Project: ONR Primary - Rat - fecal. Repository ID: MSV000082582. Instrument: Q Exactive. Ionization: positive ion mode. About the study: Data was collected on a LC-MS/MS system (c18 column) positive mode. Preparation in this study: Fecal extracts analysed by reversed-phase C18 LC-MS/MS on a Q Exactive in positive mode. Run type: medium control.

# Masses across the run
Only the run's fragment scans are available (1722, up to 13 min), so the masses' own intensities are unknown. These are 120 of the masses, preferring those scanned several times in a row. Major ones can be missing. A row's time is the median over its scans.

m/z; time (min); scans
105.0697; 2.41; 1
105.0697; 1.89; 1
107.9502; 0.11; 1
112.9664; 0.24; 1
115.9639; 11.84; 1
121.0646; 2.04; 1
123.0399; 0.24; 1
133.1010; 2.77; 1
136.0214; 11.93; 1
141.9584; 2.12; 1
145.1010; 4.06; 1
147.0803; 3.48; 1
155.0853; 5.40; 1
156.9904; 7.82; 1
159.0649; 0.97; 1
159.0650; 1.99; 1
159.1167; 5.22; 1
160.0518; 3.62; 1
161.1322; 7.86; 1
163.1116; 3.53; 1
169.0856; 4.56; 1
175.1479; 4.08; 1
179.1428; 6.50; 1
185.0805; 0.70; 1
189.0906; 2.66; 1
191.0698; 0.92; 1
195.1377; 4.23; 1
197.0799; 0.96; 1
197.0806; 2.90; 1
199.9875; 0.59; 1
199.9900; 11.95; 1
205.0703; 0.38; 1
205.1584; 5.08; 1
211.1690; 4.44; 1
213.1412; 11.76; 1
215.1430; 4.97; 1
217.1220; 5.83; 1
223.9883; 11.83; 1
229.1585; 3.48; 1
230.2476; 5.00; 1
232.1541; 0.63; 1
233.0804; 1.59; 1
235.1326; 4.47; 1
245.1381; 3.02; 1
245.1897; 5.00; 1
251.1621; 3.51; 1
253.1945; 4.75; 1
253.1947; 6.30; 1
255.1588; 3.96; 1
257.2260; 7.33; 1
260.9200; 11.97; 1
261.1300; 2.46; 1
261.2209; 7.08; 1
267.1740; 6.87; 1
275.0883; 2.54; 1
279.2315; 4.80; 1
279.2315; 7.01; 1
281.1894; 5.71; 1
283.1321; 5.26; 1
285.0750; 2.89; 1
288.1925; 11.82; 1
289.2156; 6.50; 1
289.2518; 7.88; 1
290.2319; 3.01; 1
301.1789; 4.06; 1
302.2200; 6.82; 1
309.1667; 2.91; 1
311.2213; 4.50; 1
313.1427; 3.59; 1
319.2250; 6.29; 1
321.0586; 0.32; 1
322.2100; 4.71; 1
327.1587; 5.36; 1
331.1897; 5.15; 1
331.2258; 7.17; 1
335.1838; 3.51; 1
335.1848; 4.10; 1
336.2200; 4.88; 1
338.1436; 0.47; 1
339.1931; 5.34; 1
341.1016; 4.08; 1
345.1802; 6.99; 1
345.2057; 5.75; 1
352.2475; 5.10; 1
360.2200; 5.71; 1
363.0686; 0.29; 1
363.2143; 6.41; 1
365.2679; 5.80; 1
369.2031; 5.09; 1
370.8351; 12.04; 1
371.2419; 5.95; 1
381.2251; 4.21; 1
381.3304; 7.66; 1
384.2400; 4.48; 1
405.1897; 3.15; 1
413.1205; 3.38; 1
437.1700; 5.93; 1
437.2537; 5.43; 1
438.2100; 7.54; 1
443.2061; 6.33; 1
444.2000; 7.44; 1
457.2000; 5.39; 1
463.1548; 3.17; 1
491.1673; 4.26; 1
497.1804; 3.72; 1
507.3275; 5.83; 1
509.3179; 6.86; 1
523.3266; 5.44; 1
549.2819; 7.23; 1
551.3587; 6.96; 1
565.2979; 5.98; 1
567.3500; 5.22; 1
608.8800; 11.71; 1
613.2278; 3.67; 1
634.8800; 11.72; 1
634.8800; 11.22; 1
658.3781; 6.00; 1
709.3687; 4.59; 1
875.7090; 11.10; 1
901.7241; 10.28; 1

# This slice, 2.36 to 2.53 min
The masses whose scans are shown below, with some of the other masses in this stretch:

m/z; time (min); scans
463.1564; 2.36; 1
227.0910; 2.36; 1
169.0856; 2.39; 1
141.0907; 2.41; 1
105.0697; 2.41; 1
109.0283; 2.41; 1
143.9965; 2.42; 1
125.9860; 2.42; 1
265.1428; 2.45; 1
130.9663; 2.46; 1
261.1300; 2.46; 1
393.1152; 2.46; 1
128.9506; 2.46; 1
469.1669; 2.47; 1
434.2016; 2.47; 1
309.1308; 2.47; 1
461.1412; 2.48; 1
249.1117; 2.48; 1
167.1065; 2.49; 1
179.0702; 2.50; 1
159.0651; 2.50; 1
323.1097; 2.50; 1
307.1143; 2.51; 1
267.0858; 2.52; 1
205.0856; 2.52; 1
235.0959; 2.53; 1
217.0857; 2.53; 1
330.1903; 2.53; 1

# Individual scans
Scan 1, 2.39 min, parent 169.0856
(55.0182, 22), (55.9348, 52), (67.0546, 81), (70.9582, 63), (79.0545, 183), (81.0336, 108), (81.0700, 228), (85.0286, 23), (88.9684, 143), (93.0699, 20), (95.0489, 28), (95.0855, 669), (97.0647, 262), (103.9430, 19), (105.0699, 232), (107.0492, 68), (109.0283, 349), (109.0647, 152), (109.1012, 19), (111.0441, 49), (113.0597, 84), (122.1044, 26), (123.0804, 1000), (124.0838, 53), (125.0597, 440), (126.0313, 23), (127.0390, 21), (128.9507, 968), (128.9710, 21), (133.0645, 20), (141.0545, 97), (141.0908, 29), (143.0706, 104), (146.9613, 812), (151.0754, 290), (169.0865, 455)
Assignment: Mass differences fit H2O to 151.0754, CH2O2 to 123.0804, CH2O2 + H2O to 105.0699, C2H2O3 to 95.0855. Fragments with one fitting formula: 151.0754 C9H11O2+, 125.0597 C7H9O2+, 123.0804 C8H11O+, 109.0283 C6H5O2+, 95.0855 C7H11+.

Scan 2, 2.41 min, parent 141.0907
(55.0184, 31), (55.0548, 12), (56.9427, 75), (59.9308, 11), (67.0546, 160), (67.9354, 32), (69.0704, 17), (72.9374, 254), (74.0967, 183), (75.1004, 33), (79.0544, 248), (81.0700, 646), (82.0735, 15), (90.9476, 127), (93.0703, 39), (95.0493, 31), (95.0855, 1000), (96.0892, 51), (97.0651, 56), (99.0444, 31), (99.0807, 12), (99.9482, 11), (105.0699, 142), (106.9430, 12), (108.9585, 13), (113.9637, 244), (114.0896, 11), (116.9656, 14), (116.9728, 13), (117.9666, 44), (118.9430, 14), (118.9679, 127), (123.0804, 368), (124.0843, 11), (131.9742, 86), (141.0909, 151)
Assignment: Ion formula C8H13O2+; adduct and structure open.

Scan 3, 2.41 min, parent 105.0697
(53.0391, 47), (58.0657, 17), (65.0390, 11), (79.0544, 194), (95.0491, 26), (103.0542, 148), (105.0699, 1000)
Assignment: Ion formula C8H9+; adduct and structure open.

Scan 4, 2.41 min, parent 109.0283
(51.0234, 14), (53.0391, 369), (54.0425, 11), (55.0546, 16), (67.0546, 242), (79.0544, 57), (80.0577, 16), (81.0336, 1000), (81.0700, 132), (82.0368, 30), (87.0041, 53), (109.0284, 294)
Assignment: Ion formula C6H5O2+; adduct and structure open.
Ranked candidates:
  27% 1,4-benzoquinone, O=C1C=CC(=O)C=C1 as [M+H]+
  10% 5-Hydroxymethyl-2-furancarboxaldehyde, O=Cc1ccc(CO)o1 as [M+H-H2O]+
  6% 1,2-Benzoquinone, O=C1C=CC=CC1=O as [M+H]+
  57% other

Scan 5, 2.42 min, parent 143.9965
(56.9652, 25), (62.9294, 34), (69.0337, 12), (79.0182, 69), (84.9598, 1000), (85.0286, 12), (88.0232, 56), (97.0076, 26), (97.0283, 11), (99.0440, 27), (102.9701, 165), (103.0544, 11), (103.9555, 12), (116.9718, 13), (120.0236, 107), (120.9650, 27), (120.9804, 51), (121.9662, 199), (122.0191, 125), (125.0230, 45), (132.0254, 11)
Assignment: Reads as inorganic or metal-containing ion.

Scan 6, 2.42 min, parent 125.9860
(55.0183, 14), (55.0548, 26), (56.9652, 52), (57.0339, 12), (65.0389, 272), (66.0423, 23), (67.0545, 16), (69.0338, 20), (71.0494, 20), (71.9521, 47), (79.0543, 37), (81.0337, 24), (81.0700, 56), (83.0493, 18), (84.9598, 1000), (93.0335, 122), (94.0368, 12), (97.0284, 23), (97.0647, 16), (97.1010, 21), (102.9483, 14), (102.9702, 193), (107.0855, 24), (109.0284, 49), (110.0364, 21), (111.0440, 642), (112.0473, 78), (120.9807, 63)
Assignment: Unassigned.

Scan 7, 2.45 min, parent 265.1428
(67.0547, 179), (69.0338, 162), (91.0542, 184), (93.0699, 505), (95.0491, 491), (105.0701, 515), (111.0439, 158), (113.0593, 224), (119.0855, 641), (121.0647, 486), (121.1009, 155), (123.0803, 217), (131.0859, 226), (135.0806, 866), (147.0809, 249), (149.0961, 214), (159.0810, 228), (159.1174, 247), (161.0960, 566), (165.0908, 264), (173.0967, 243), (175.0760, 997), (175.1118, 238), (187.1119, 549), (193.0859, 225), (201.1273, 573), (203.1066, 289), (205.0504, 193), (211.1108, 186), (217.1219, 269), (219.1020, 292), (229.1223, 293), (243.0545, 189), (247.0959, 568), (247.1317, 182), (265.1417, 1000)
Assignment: Ion formula C15H21O4+; adduct and structure open.

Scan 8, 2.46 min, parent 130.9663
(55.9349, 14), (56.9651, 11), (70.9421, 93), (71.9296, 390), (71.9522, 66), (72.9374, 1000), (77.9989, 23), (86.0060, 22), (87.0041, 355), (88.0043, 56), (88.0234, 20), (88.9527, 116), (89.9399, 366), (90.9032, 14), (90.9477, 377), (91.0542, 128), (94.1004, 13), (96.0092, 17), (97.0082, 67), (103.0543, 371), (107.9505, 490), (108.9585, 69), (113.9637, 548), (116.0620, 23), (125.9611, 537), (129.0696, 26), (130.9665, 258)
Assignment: Reads as inorganic or metal-containing ion.

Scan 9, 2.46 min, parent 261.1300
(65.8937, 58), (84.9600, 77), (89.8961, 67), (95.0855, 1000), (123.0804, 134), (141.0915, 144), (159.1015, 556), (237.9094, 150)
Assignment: Best ion formula, uncertain: C12H21O6+.
Ranked candidates for C12H20O6 [M+H]+:
  5% CC(=O)OC1C(C)(CO)OC(C)C1(C)OC(C)=O
  4% CC(=O)OCC1OC(C)C(OC(C)=O)C(O)C1C
  4% 4,7-diacetyloxy-3-methylheptanoic acid, CC(=O)OCCCC(OC(C)=O)C(C)CC(=O)O
  87% other

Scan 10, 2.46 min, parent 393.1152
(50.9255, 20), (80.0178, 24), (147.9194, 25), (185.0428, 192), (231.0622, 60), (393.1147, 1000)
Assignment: Mass differences fit C6H10O5 to 231.0622. C17H22NaO9+; most likely C17H22O9 as [M+Na]+. No structure assigned.

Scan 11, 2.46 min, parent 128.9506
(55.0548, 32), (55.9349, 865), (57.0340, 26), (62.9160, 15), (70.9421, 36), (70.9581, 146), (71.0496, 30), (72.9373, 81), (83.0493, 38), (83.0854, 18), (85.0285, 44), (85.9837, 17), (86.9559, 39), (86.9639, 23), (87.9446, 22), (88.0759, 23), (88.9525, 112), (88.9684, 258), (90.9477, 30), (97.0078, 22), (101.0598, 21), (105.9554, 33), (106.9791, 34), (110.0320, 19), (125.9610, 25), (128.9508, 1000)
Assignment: Reads as inorganic or metal-containing ion.

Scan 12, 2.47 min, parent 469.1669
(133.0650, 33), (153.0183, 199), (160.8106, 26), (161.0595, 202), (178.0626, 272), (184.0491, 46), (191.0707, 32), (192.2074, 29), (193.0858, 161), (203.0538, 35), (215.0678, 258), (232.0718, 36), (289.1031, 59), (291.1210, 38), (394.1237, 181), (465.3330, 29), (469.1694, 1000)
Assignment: C20H30NaO11+; most likely C20H30O11 as [M+Na]+. No structure assigned.
Ranked candidates for C20H30O11 [M+Na]+:
  15% COc1cc(C=CCOC2OC(CO)C(O)C(O)C2O)cc(OC)c1OC(CO)CO (in silico)
  85% other

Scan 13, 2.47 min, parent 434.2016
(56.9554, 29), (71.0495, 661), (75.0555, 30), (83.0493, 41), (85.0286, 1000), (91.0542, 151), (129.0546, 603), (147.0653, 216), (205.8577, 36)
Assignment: C19H32NO10+; most likely C19H28O10 as [M+NH4]+. No structure assigned. Likely class: Organooxygen compounds.
Ranked candidates for C19H28O10 [M+NH4]+:
  15% hydrangeifolin I, CC1OC(OCC2OC(OCc3ccccc3)C(O)C(O)C2O)C(O)C(O)C1O
  12% CC1OC(OC2C(OCc3ccccc3)OC(CO)C(O)C2O)C(O)C(O)C1O
  73% other

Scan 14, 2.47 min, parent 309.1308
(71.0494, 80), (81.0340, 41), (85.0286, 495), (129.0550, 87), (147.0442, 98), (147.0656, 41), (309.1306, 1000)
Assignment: Fragments with one fitting formula: 147.0656 C6H11O4+, 129.0550 C6H9O3+, 85.0286 C4H5O2+, 81.0340 C5H5O+, 71.0494 C4H7O+. Candidate ion formulas, none certain: C14H22NaO6+, score 0.15; C14H20F3O4+, score 0.10.

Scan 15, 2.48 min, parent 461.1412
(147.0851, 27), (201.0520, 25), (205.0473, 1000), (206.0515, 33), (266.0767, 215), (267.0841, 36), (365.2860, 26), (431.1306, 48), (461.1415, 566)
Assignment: C21H26NaO10+; most likely C21H26O10 as [M+Na]+. No structure assigned.
Ranked candidates for C21H26O10 [M+Na]+:
  23% COc1cc(C(=O)C(CO)Oc2c(OC)cc(C(O)C(O)CO)cc2OC)ccc1O (in silico)
  77% other

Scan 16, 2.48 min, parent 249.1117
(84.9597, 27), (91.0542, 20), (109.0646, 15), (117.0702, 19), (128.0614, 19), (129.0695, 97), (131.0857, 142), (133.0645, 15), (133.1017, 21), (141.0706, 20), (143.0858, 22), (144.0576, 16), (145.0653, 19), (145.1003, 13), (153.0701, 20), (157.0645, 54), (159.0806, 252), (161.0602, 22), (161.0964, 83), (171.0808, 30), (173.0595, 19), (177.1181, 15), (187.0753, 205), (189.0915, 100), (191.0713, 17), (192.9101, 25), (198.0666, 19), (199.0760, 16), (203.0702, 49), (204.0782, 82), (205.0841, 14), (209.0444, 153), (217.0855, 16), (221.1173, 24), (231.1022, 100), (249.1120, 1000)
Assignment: Ion formula C14H17O4+; adduct and structure open.

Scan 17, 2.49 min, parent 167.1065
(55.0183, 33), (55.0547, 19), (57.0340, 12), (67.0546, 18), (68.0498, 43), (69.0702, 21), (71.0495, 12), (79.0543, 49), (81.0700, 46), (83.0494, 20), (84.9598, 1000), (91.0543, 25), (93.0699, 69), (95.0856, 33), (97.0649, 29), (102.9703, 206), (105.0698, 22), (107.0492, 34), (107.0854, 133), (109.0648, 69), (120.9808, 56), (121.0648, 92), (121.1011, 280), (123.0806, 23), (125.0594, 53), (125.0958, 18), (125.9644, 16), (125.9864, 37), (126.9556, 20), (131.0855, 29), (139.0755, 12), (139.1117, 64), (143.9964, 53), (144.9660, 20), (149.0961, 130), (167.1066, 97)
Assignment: Mass differences fit H2O to 149.0961, CH2O2 to 121.1011, C2H4O2 to 107.0854. Ion formula C10H15O2+; adduct and structure open. Much of the strong signal is not assigned to this ion.

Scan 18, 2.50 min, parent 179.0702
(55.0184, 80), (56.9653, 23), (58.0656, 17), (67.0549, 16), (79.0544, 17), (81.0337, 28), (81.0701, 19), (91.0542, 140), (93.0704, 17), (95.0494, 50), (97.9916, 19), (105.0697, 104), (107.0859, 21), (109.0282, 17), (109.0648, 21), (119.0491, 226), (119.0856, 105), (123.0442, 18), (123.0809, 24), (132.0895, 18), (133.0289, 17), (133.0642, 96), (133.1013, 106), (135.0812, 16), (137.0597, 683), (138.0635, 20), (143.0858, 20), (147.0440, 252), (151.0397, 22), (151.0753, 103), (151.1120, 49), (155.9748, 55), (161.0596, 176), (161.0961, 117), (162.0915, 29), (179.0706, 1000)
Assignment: C10H11O3+; most likely C10H10O3 as [M+H]+. No structure assigned.
Ranked candidates:
  25% Coniferyl aldehyde, COc1cc(C=CC=O)ccc1O as [M+H]+
  7% 8-methoxy-3,4-dihydrochromen-2-one, COc1cccc2c1OC(=O)CC2 as [M+H]+
  4% 3-(3-hydroxy-4-methoxyphenyl)prop-2-enal, COc1ccc(C=CC=O)cc1O as [M+H]+
  3% COc1ccc(CCC(=O)O)cc1O as [M+H-H2O]+
  61% other

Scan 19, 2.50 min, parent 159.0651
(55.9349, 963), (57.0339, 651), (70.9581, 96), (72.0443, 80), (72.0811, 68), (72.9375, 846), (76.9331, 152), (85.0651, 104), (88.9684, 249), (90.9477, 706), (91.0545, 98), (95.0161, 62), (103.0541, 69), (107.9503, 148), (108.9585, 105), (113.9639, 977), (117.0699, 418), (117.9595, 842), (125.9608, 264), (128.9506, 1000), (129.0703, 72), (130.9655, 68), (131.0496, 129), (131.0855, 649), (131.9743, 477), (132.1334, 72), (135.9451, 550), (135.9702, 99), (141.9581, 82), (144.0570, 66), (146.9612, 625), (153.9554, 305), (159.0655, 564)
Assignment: Mass differences fit C2H2O3 to 85.0651. Best ion formula, uncertain: C7H11O4+. This scan alone may not settle the call. Much of the strong signal is not assigned to this ion.

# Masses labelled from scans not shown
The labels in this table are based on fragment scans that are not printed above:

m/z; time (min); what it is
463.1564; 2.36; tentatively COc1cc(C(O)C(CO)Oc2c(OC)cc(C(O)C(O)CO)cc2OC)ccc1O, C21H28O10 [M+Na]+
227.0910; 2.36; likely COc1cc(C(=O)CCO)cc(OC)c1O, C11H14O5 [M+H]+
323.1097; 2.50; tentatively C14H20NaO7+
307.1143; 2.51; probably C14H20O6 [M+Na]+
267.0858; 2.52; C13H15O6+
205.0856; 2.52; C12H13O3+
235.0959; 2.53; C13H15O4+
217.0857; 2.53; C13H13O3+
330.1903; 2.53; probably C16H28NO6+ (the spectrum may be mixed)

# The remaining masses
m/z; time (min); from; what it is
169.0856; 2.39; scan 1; unassigned
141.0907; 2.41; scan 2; C8H13O2+
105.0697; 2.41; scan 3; C8H9+
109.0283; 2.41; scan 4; C6H5O2+
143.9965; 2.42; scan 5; probably an inorganic or metal-containing ion
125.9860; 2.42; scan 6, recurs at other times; unassigned (perhaps background, or a peak's tail)
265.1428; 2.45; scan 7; C15H21O4+
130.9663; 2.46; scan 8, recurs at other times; probably an inorganic or metal-containing ion (perhaps background, or a peak's tail)
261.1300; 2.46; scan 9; tentatively C12H21O6+
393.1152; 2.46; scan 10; probably C17H22O9 [M+Na]+
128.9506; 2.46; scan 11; probably an inorganic or metal-containing ion
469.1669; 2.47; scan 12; probably C20H30O11 [M+Na]+
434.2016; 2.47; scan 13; probably C19H28O10 [M+NH4]+
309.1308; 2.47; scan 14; unassigned
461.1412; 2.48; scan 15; probably C21H26O10 [M+Na]+
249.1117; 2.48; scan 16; C14H17O4+
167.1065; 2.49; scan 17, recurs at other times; probably C10H15O2+ (the spectrum may be mixed) (perhaps background, or a peak's tail)
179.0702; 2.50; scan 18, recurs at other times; probably C10H10O3 [M+H]+ (perhaps background, or a peak's tail)
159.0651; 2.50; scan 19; tentatively C7H11O4+ (the spectrum may be mixed)